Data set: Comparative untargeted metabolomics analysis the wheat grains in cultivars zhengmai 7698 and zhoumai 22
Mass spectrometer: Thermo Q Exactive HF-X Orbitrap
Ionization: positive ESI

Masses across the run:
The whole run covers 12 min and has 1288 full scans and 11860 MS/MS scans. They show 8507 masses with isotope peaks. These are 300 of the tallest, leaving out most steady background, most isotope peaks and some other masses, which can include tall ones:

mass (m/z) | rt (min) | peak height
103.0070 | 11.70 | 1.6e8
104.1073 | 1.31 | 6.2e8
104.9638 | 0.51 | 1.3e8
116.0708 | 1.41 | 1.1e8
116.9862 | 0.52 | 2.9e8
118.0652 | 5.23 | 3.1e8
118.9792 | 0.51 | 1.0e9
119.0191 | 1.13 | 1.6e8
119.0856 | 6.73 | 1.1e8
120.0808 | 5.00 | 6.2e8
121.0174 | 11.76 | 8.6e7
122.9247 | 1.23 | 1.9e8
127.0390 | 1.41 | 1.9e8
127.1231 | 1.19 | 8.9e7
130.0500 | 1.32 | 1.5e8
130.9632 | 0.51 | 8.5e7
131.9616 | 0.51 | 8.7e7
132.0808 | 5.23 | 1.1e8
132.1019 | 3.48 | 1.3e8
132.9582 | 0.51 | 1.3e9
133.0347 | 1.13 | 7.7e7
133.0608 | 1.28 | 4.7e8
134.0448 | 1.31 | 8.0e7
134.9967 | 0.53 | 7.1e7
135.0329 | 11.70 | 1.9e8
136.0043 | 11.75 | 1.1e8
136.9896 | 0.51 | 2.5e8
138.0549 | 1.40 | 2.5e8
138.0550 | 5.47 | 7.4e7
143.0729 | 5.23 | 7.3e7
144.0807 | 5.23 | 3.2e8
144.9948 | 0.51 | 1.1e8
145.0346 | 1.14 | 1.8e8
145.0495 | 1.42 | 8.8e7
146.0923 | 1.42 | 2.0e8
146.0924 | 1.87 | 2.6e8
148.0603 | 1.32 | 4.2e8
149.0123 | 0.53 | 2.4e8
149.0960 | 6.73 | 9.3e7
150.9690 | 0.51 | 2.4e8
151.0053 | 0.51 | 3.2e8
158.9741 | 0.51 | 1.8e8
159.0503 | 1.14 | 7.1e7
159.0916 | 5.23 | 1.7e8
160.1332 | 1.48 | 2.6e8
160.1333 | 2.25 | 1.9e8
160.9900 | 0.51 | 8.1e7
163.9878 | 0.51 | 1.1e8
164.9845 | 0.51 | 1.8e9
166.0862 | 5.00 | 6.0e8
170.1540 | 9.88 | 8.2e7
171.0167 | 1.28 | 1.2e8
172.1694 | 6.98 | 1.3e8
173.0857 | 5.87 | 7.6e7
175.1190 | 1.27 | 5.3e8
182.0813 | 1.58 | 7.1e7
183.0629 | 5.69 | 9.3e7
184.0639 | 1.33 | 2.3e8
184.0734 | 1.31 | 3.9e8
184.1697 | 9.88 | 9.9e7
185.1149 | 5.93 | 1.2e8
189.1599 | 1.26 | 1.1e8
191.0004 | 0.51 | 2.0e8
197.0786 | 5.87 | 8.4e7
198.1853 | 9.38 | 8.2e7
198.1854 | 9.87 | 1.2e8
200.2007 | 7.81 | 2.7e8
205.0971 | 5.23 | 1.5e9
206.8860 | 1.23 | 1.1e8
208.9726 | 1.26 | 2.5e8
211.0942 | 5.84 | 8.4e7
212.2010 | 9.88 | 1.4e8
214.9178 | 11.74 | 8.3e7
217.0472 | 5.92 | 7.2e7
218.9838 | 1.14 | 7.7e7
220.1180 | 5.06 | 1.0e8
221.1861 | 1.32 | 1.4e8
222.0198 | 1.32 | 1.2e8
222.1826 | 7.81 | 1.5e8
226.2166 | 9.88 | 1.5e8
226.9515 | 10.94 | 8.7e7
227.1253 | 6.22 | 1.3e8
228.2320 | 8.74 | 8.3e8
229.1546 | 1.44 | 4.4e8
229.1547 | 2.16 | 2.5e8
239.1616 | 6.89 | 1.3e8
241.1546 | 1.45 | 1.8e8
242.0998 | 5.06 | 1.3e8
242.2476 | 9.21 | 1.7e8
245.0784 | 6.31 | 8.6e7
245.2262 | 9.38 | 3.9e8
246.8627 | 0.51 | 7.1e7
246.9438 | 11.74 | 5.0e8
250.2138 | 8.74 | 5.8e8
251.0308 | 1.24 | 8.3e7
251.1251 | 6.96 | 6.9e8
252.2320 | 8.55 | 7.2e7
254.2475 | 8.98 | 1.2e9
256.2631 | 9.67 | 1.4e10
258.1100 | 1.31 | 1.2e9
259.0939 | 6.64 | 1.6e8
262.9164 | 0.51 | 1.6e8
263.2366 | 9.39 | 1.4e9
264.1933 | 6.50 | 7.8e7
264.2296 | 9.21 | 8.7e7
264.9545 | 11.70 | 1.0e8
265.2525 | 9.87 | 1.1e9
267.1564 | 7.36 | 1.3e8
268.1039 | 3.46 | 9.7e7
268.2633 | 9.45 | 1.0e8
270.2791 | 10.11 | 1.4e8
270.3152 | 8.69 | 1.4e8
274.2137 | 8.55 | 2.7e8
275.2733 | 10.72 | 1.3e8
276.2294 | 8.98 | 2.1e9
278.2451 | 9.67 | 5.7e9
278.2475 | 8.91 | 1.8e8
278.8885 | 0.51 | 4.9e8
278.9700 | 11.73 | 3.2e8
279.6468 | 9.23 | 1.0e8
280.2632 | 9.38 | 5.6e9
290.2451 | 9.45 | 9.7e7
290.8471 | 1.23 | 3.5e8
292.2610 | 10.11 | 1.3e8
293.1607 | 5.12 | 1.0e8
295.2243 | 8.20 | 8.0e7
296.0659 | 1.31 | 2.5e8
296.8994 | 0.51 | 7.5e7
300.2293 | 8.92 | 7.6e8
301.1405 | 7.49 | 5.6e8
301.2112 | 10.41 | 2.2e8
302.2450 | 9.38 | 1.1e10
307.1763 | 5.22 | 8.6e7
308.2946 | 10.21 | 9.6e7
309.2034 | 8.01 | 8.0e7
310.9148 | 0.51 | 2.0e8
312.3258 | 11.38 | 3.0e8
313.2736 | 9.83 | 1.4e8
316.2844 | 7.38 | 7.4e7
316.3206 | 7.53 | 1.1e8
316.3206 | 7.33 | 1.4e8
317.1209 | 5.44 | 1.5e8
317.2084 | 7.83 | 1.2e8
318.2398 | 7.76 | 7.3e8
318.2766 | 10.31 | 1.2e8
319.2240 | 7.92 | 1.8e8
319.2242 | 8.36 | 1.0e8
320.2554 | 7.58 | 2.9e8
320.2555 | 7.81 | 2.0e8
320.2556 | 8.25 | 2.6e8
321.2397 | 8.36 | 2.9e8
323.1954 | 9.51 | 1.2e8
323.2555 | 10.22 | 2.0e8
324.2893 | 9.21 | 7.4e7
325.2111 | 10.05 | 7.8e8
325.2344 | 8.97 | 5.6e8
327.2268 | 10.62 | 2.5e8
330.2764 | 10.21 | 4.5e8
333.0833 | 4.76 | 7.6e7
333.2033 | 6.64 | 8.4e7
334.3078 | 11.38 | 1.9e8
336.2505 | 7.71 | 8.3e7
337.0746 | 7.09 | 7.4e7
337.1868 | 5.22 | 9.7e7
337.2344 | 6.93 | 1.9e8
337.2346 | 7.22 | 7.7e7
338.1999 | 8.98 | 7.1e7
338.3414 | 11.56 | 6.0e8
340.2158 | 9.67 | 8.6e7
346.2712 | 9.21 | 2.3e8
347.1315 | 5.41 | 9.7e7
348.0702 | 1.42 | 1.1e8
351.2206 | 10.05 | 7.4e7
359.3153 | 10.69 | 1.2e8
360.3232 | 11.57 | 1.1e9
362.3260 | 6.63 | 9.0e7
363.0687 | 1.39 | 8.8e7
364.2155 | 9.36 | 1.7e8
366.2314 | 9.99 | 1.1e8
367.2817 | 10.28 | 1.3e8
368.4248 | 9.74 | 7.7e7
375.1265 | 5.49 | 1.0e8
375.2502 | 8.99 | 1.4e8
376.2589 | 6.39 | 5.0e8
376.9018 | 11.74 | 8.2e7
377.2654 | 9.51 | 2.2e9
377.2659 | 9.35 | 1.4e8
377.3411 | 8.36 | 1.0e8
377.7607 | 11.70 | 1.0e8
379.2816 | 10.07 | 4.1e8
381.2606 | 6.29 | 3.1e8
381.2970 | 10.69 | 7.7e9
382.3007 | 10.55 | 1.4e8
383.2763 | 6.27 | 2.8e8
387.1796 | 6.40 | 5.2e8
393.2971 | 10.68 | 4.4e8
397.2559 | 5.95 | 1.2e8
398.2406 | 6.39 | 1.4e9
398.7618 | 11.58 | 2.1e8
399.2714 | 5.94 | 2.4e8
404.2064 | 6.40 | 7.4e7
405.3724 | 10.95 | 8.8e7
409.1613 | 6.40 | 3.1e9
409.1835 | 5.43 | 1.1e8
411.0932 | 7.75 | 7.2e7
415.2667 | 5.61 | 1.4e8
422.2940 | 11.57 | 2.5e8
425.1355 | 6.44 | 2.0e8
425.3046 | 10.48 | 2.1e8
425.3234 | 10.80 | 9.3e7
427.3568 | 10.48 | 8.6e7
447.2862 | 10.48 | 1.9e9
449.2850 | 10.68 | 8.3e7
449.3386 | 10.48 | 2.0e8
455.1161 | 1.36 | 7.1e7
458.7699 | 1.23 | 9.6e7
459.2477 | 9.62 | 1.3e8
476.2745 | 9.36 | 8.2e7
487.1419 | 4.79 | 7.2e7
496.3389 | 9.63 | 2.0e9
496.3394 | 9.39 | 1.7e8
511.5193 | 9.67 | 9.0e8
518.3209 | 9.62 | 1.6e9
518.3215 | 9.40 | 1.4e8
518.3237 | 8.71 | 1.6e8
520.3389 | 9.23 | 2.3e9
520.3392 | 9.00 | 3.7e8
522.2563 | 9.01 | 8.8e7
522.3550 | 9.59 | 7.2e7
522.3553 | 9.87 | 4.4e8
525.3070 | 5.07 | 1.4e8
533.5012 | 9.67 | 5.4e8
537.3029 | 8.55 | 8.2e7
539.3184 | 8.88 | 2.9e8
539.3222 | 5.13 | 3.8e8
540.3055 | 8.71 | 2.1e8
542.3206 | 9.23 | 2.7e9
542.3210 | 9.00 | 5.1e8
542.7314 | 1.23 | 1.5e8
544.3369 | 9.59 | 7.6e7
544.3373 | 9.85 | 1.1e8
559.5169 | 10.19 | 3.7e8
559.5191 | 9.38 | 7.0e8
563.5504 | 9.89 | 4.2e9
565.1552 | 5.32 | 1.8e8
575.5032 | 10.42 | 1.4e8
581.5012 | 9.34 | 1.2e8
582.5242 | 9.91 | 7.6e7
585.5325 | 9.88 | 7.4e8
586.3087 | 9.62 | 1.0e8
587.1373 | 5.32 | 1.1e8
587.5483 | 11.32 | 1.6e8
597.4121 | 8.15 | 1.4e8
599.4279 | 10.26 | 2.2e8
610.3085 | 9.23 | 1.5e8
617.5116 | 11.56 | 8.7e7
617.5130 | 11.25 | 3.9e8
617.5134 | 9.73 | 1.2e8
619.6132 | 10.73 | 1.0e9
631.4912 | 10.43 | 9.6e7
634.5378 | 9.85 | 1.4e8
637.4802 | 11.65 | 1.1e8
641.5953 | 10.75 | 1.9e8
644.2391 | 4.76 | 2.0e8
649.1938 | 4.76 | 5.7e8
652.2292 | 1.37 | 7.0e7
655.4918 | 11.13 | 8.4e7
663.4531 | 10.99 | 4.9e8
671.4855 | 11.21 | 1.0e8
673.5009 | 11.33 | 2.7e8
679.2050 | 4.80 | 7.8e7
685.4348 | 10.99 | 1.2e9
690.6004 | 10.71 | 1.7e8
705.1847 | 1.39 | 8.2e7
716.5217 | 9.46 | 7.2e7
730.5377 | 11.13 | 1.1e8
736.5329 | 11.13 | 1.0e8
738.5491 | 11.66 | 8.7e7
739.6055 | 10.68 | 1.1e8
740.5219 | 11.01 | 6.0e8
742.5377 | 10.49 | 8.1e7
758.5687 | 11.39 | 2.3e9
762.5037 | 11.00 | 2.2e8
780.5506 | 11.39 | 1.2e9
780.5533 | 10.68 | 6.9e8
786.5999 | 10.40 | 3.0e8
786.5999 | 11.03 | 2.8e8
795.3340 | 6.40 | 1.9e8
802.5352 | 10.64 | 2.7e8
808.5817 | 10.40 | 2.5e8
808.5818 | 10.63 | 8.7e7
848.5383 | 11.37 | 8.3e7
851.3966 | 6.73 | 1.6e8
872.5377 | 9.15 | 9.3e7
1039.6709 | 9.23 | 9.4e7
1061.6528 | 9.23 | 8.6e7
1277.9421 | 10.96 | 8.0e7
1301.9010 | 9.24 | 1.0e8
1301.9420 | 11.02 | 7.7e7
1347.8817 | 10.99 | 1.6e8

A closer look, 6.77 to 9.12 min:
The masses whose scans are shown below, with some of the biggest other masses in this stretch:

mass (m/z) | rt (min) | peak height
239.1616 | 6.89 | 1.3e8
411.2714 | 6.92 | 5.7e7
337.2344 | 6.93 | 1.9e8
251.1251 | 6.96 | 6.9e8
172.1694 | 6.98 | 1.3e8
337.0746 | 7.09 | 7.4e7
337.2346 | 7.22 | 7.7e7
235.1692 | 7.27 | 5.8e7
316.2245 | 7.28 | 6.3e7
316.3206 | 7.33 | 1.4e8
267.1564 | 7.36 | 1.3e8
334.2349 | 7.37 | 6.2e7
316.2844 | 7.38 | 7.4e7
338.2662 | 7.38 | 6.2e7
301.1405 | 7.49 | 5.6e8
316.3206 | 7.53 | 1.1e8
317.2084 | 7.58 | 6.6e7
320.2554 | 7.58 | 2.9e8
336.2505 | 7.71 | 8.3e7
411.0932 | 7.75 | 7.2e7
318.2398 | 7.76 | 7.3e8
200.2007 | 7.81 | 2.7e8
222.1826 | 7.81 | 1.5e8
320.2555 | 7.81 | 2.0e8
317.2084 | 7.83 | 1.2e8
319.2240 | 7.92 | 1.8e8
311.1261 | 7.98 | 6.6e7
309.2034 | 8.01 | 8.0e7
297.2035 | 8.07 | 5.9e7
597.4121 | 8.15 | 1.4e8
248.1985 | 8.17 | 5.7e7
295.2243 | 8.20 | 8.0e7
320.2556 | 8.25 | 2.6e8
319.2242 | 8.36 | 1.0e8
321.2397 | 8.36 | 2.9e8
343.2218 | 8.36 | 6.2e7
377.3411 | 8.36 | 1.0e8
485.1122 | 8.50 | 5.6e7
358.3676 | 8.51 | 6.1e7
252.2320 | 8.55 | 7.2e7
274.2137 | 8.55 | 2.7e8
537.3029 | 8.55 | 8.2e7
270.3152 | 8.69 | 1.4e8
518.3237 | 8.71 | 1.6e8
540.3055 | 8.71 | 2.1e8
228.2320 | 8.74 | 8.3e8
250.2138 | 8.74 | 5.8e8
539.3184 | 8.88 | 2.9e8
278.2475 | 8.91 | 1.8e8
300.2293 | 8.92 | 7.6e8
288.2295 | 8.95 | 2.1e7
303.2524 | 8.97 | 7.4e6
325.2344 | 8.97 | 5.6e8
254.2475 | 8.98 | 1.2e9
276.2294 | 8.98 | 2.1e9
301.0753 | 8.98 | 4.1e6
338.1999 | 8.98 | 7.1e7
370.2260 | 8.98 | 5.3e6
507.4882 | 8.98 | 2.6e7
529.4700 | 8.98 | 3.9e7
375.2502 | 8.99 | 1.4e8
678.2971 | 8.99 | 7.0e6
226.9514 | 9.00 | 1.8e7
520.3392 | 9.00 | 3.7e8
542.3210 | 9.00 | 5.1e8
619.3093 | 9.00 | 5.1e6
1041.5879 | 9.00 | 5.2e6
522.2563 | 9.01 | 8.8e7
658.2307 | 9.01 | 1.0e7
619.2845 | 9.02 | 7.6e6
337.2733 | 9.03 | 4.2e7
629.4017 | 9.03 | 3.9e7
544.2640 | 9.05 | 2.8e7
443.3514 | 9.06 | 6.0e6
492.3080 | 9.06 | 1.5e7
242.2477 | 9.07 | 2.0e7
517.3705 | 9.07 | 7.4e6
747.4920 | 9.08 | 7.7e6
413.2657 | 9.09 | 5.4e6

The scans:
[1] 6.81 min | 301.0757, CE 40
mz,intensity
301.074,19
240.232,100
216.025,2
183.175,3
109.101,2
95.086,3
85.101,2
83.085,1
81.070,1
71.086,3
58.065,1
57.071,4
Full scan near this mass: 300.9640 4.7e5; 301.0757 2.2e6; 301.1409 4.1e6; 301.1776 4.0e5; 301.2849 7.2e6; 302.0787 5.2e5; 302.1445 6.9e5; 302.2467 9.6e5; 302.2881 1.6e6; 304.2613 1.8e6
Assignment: Ion formula probably C18H15NaOP+. This ion alone may not settle the call. Some main peaks are unassigned, so the spectrum may be mixed. The spectrum may be mixed.

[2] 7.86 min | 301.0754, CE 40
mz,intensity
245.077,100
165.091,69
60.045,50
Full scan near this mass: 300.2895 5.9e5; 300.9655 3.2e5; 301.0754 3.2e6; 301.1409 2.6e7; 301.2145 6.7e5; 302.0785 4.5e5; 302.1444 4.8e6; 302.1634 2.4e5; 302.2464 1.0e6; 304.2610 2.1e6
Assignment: Ion formula probably C18H15NaOP+. This ion alone may not settle the call. The spectrum may be mixed.

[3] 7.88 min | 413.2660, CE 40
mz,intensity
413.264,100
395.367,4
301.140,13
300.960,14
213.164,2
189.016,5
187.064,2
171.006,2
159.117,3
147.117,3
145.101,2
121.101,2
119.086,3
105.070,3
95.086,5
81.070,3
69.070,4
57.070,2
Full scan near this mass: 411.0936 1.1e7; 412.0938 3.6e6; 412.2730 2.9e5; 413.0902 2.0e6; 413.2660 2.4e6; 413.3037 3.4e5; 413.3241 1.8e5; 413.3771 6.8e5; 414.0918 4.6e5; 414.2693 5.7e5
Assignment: Small ions: 159.117 C12H15+, 147.117 C11H15+, 95.086 C7H11+, 81.070 C6H9+, 69.070 C5H9+. The spectrum may be mixed.

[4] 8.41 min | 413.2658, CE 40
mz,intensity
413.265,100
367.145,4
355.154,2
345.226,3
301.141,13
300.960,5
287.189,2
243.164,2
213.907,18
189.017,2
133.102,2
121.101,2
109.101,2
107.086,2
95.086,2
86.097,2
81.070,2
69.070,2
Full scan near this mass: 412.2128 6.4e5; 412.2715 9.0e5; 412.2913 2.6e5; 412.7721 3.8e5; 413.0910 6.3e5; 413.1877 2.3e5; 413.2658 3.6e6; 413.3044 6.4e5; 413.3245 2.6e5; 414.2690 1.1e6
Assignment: Small ions: 109.101 C8H13+, 107.086 C8H11+, 86.097 C5H12N+, 81.070 C6H9+, 69.070 C5H9+.

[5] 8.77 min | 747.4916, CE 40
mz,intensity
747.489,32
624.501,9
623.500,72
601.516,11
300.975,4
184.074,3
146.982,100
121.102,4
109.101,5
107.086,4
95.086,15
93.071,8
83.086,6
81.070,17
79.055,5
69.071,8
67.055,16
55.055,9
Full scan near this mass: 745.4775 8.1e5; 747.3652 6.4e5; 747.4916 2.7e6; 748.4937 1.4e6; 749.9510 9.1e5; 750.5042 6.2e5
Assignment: Tentative formulas, best first: C41H73NaO8P+ 0.24. Small ions: 95.086 C7H11+, 81.070 C6H9+, 69.071 C5H9+, 67.055 C5H7+, 55.055 C4H7+.

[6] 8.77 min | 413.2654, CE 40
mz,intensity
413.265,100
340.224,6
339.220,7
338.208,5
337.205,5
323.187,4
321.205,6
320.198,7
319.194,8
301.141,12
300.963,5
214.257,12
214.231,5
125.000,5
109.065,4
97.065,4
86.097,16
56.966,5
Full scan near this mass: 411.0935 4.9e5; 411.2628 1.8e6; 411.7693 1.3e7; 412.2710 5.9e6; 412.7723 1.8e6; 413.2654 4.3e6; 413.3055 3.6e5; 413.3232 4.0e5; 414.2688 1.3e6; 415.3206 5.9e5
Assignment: Small ions: 86.097 C5H12N+.

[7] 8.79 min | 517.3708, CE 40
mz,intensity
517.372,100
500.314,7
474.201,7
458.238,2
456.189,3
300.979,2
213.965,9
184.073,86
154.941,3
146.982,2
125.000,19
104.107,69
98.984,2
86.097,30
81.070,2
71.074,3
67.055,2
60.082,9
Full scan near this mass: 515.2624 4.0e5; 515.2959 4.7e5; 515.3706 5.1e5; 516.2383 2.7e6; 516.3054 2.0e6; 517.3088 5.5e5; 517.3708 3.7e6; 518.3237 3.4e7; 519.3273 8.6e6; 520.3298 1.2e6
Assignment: Small ions: 104.107 C5H14NO+, 86.097 C5H12N+, 60.082 C3H10N+. Possible markers: 104.107 (choline).

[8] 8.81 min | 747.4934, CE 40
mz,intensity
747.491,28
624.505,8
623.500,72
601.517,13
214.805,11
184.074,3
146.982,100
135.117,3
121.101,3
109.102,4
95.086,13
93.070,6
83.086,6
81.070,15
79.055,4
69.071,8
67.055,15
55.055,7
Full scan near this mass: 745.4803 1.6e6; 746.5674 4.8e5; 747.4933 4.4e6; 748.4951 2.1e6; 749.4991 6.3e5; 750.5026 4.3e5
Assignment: Tentative formulas, best first: C41H73NaO8P+ 0.42. Small ions: 95.086 C7H11+, 81.070 C6H9+, 69.071 C5H9+, 67.055 C5H7+, 55.055 C4H7+.

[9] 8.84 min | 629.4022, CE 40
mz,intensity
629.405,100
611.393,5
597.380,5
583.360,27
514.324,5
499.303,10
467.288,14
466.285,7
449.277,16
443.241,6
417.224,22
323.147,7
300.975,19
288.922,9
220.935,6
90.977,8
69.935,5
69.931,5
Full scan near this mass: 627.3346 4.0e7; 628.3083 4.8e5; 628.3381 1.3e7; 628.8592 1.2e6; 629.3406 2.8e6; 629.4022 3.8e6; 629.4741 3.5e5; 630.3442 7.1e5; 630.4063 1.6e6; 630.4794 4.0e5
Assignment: Precursor loses C2H6O to 583.360. The spectrum may be mixed.

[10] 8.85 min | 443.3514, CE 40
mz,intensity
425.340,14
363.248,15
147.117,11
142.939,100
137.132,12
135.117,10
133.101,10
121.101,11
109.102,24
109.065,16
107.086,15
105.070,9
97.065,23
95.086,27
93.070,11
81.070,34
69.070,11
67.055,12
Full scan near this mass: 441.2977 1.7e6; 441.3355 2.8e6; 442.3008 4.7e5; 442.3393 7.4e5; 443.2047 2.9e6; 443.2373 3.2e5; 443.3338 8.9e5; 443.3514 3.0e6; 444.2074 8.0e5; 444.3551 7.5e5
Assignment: Likely formula C29H46O3 ([M+H]+, ion C29H47O3+). The spectrum may be mixed.

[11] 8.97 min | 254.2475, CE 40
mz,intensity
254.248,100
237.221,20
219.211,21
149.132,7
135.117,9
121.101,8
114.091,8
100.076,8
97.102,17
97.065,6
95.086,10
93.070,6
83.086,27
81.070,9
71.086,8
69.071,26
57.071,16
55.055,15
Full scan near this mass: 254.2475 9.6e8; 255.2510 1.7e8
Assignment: Ion formula C16H32NO+; adduct and structure open. Likely class: Fatty Acyls.

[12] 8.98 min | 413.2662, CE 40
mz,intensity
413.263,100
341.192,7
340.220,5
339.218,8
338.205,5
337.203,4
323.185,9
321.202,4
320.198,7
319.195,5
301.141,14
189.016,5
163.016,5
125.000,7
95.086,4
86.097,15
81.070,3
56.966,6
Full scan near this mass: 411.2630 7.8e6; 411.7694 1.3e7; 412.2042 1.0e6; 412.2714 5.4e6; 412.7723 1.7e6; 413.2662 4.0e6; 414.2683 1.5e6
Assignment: Small ions: 95.086 C7H11+, 86.097 C5H12N+, 81.070 C6H9+.

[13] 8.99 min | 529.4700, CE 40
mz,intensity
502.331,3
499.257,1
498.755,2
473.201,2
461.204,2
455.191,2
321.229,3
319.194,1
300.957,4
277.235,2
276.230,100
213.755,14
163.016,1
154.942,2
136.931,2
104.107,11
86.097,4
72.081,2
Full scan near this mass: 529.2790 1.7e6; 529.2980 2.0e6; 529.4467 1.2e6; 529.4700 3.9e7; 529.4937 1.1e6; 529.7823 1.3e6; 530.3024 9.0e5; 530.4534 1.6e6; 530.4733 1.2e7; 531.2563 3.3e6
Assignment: Appears at about the same time as scan 11, and together they fit one molecule, C16H31NO, as [M+H]+ there and [2M+Na]+ here. Tentatively the lipid FA 16:1 amide (C16H31NO, [2M+Na]+). This ion alone may not settle the call.

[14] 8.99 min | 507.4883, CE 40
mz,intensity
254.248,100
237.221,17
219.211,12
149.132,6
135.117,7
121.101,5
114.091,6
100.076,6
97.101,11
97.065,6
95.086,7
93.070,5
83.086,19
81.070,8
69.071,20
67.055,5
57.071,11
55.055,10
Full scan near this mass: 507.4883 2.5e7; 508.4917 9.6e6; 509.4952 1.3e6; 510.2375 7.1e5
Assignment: Appears at about the same time as scan 13, and together they fit one molecule, C16H31NO, as [2M+Na]+ there and [2M+H]+ here. The ion is then C32H63N2O2+.

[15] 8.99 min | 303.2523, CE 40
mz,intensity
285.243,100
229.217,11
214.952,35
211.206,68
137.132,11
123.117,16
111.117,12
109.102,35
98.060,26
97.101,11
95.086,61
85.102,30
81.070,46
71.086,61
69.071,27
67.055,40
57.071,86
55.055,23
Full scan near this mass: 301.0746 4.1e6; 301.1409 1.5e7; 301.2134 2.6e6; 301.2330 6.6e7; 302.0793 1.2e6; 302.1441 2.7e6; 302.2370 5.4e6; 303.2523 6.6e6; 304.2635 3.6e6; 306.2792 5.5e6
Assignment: Assigned product ions: 285.243 C17H33O3+, 57.071 C4H9+. [M+H]+ of MG 14:0, C17H34O4; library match, given at the level the spectrum supports. Branching and the place of the chain on the backbone are not determined.

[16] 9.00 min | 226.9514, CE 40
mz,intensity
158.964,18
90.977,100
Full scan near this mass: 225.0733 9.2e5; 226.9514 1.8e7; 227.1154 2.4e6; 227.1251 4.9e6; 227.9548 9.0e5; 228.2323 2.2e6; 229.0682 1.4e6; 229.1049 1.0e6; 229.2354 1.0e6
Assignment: Reads as salt cluster ion.

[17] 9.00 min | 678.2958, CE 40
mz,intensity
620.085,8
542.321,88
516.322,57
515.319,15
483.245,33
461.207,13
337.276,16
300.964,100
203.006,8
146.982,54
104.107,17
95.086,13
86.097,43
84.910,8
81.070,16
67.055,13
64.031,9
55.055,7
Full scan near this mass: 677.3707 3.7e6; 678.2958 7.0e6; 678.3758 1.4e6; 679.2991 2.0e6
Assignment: Small ions: 104.107 C5H14NO+, 95.086 C7H11+, 86.097 C5H12N+, 81.070 C6H9+, 67.055 C5H7+. Possible markers: 104.107 (choline), 86.097 (leucine or isoleucine immonium).

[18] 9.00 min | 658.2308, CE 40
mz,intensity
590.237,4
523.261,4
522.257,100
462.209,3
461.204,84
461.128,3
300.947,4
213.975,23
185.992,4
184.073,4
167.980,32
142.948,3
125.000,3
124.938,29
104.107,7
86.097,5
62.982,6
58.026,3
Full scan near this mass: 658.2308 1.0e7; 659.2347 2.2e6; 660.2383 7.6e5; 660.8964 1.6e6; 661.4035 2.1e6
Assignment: Small ions: 104.107 C5H14NO+, 86.097 C5H12N+.

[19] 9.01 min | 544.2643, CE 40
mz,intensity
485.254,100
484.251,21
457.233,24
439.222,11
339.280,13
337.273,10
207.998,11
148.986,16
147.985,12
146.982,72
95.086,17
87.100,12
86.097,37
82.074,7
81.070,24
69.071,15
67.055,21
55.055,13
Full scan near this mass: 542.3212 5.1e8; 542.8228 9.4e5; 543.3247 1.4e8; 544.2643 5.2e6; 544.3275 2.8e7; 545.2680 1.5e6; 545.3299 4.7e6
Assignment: Tentatively the lipid LPS 18:2 (C24H44NO9P, [M+Na]+). The spectrum may be mixed.

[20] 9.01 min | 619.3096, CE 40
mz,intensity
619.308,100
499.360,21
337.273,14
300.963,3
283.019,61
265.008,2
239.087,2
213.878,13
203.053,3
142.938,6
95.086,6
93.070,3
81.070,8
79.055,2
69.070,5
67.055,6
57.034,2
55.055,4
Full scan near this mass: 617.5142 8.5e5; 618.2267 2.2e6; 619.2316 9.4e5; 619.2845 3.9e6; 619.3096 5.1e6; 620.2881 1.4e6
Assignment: Small ions: 95.086 C7H11+, 81.070 C6H9+, 69.070 C5H9+, 67.055 C5H7+, 55.055 C4H7+.

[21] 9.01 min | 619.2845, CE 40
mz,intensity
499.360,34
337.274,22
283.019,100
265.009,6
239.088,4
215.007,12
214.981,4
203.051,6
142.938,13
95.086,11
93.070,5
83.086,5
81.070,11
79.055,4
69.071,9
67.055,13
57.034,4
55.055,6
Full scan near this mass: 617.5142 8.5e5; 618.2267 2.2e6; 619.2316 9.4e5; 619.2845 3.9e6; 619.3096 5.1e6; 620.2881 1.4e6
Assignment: Tentatively the lipid LPI 18:2 (C27H49O12P, [M+Na]+). The spectrum may be mixed.

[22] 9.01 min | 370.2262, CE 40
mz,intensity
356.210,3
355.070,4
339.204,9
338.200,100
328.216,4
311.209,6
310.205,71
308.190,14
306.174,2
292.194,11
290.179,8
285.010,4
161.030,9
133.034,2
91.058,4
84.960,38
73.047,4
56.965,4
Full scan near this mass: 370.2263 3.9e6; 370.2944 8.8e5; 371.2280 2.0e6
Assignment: Precursor loses CH4O to 338.200, C2H4O2 to 310.205.

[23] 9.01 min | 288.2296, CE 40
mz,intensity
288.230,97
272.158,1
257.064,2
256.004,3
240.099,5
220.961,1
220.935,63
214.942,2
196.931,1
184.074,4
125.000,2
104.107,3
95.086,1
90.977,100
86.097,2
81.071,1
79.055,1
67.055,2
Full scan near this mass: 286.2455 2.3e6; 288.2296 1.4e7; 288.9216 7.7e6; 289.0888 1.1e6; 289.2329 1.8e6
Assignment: Ion formula C17H31NNaO+; adduct and structure open. This ion alone may not settle the call. Some main peaks are unassigned, so the spectrum may be mixed.

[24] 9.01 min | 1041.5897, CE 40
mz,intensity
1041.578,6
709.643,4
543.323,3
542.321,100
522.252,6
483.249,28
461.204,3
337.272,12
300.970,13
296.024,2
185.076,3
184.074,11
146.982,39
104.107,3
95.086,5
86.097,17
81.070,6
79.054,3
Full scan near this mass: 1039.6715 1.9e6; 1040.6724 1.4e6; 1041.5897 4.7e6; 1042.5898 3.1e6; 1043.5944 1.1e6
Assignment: Small ions: 95.086 C7H11+, 86.097 C5H12N+, 81.070 C6H9+.

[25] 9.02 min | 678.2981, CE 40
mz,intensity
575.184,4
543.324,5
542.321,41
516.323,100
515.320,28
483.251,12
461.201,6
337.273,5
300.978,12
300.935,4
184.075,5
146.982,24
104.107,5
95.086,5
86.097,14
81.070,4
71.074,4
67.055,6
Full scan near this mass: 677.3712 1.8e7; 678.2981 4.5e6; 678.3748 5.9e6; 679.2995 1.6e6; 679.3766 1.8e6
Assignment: Small ions: 95.086 C7H11+, 86.097 C5H12N+, 67.055 C5H7+. The spectrum may be mixed.

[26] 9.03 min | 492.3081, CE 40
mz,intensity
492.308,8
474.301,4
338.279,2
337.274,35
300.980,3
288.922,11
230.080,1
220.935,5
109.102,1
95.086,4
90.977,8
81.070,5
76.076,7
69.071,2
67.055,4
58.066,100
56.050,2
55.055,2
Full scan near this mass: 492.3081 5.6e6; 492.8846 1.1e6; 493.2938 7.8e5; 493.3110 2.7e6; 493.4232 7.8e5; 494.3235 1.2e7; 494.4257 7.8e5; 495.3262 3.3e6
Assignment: Likely formula C24H46NO7P ([M+H]+, ion C24H47NO7P+). Likely class: Glycerophospholipids.
Chance of each structure for C24H46NO7P [M+H]+: CCCCCC=CCC=CCCCCCCCC(=O)OCC(O)COP(=O)(O)OCCNC (in silico) (0.16) | CCCCCC=CCC=CCCCCCCCC(=O)OC(CO)COP(=O)(O)OCCNC (in silico) (0.06) | something else (0.78)

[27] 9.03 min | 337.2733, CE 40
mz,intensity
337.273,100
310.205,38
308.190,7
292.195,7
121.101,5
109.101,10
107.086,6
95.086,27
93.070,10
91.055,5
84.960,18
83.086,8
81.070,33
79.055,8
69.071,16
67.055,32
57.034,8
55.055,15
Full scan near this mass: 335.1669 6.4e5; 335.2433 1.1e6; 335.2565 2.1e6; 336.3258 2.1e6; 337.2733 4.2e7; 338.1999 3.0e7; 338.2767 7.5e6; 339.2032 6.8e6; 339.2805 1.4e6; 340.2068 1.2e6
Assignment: Peaks explained: 95.086 C7H11+, 81.070 C6H9+, 69.071 C5H9+, 67.055 C5H7+. Ion formula C21H37O3+; adduct and structure open.

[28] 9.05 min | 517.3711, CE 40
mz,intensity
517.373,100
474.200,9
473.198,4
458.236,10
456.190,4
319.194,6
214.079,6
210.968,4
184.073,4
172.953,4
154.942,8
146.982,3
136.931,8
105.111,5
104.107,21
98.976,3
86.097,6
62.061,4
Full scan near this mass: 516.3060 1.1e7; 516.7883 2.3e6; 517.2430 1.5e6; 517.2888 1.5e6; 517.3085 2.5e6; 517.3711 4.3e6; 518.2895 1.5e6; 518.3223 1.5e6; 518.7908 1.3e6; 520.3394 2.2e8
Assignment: Small ions: 104.107 C5H14NO+, 86.097 C5H12N+, 62.061 C2H8NO+. Possible markers: 104.107 (choline). The spectrum may be mixed.

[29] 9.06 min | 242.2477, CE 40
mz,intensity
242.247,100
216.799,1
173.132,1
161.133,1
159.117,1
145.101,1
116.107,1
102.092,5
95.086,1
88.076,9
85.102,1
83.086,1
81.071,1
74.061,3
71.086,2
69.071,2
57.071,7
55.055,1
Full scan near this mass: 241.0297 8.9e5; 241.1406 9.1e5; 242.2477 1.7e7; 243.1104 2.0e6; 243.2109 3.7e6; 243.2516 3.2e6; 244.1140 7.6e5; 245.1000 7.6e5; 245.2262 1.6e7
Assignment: Tentatively Pentadecanamide, CCCCCCCCCCCCCCC(N)=O or a related isomer (C15H31NO, [M+H]+). Likely class: Fatty Acyls.
Chance of each structure for C15H31NO [M+H]+: Pentadecanamide, CCCCCCCCCCCCCCC(N)=O (0.29) | something else (0.71)

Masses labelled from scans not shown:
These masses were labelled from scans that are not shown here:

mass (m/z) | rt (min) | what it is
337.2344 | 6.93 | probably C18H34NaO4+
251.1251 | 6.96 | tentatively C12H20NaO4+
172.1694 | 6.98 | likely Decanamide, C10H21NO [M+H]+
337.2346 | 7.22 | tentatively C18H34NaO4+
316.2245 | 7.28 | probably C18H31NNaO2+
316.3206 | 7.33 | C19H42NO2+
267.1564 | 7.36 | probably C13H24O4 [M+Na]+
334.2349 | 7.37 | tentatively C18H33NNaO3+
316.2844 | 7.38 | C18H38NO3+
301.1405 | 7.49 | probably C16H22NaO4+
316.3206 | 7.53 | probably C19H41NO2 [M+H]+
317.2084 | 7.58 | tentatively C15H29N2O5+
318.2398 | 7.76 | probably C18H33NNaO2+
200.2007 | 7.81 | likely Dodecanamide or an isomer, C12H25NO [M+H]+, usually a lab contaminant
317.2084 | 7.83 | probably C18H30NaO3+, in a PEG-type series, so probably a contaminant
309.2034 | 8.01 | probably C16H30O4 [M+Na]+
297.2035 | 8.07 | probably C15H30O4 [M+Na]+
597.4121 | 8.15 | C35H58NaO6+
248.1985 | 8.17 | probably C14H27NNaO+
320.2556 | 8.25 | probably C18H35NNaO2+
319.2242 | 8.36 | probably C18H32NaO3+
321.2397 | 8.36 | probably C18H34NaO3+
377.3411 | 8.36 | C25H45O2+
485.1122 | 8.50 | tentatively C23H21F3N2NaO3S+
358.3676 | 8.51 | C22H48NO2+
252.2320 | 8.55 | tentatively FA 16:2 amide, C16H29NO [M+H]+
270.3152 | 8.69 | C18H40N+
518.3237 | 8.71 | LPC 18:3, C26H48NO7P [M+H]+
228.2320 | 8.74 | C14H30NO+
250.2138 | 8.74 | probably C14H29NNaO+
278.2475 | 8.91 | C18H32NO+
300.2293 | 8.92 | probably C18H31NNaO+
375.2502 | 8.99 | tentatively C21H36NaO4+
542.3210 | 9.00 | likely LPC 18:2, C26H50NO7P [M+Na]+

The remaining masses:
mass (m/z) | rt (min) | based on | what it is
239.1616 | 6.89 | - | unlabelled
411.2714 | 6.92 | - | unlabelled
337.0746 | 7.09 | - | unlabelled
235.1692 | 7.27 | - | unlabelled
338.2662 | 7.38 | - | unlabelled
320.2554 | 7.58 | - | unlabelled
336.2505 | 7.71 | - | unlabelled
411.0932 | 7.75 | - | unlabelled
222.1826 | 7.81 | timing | probably [M+Na]+ of the molecule that gives 200.2007 (likely Dodecanamide or an isomer), usually a lab contaminant
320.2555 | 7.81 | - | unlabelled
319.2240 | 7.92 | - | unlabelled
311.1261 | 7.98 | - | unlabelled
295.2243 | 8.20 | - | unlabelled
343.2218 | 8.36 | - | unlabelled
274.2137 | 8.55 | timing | probably [M+Na]+ of the molecule that gives 252.2320 (tentatively FA 16:2 amide)
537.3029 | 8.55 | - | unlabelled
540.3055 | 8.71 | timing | probably [M+Na]+ of the molecule that gives 518.3237 (LPC 18:3)
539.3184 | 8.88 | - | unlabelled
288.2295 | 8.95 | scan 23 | probably C17H31NNaO+ (the spectrum may be mixed)
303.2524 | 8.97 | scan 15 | putatively MG 14:0, C17H34O4 [M+H]+
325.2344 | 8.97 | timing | probably [M+Na]+ of the molecule that gives 303.2524 (putatively MG 14:0)
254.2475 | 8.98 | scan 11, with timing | probably [M+H]+ of the molecule that gives 529.4700 (tentatively FA 16:1 amide), usually a lab contaminant
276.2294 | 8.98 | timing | probably [M+Na]+ of the molecule that gives 529.4700 (tentatively FA 16:1 amide), usually a lab contaminant
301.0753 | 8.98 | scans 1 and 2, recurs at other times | tentatively C18H15NaOP+ (the spectrum may be mixed) (perhaps background, or a peak's tail)
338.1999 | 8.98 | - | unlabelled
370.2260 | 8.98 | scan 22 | unlabelled
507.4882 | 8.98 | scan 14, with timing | probably [2M+H]+ of the molecule that gives 529.4700 (tentatively FA 16:1 amide), usually a lab contaminant
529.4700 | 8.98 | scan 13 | tentatively FA 16:1 amide, C16H31NO [2M+Na]+, usually a lab contaminant
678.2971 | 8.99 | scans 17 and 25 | unlabelled
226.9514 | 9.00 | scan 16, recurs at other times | probably a salt cluster ion (perhaps background, or a peak's tail)
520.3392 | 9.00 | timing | probably [M+H]+ of the molecule that gives 542.3210 (likely LPC 18:2)
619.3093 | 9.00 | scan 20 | unlabelled
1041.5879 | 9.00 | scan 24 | unlabelled
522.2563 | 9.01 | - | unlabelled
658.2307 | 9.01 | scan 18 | unlabelled
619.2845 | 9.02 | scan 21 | tentatively LPI 18:2, C27H49O12P [M+Na]+ (the spectrum may be mixed)
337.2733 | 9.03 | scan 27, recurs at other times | C21H37O3+ (perhaps background, or a peak's tail)
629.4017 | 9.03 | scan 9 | unlabelled
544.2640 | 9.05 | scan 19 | tentatively LPS 18:2, C24H44NO9P [M+Na]+ (the spectrum may be mixed)
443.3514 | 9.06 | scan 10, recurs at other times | probably C29H46O3 [M+H]+ (the spectrum may be mixed) (perhaps background, or a peak's tail)
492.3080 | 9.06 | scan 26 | probably C24H46NO7P [M+H]+
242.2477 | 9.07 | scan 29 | tentatively Pentadecanamide or an isomer, C15H31NO [M+H]+
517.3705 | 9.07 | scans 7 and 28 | unlabelled
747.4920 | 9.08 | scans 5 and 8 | unlabelled
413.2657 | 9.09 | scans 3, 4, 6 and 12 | unlabelled

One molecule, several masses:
- At 7.81 min, 2 masses probably come from one molecule, likely Dodecanamide or an isomer (C12H25NO), usually a lab contaminant: 200.2007 [M+H]+ and 222.1826 [M+Na]+.
- At 8.55 min, 2 masses probably come from one molecule, tentatively FA 16:2 amide (C16H29NO): 252.2320 [M+H]+ and 274.2137 [M+Na]+.
- At 8.71 min, 2 masses probably come from one molecule, LPC 18:3 (C26H48NO7P): 518.3237 [M+H]+ and 540.3055 [M+Na]+.
- At 8.97 min, 2 masses probably come from one molecule, putatively MG 14:0 (C17H34O4): 303.2524 [M+H]+ and 325.2344 [M+Na]+.
- At 8.98 min, 4 masses probably come from one molecule, tentatively FA 16:1 amide (C16H31NO), usually a lab contaminant: 529.4700 [2M+Na]+, 254.2475 [M+H]+, 276.2294 [M+Na]+ and 507.4882 [2M+H]+.
- At 9.00 min, 2 masses probably come from one molecule, likely LPC 18:2 (C26H50NO7P): 542.3210 [M+Na]+ and 520.3392 [M+H]+.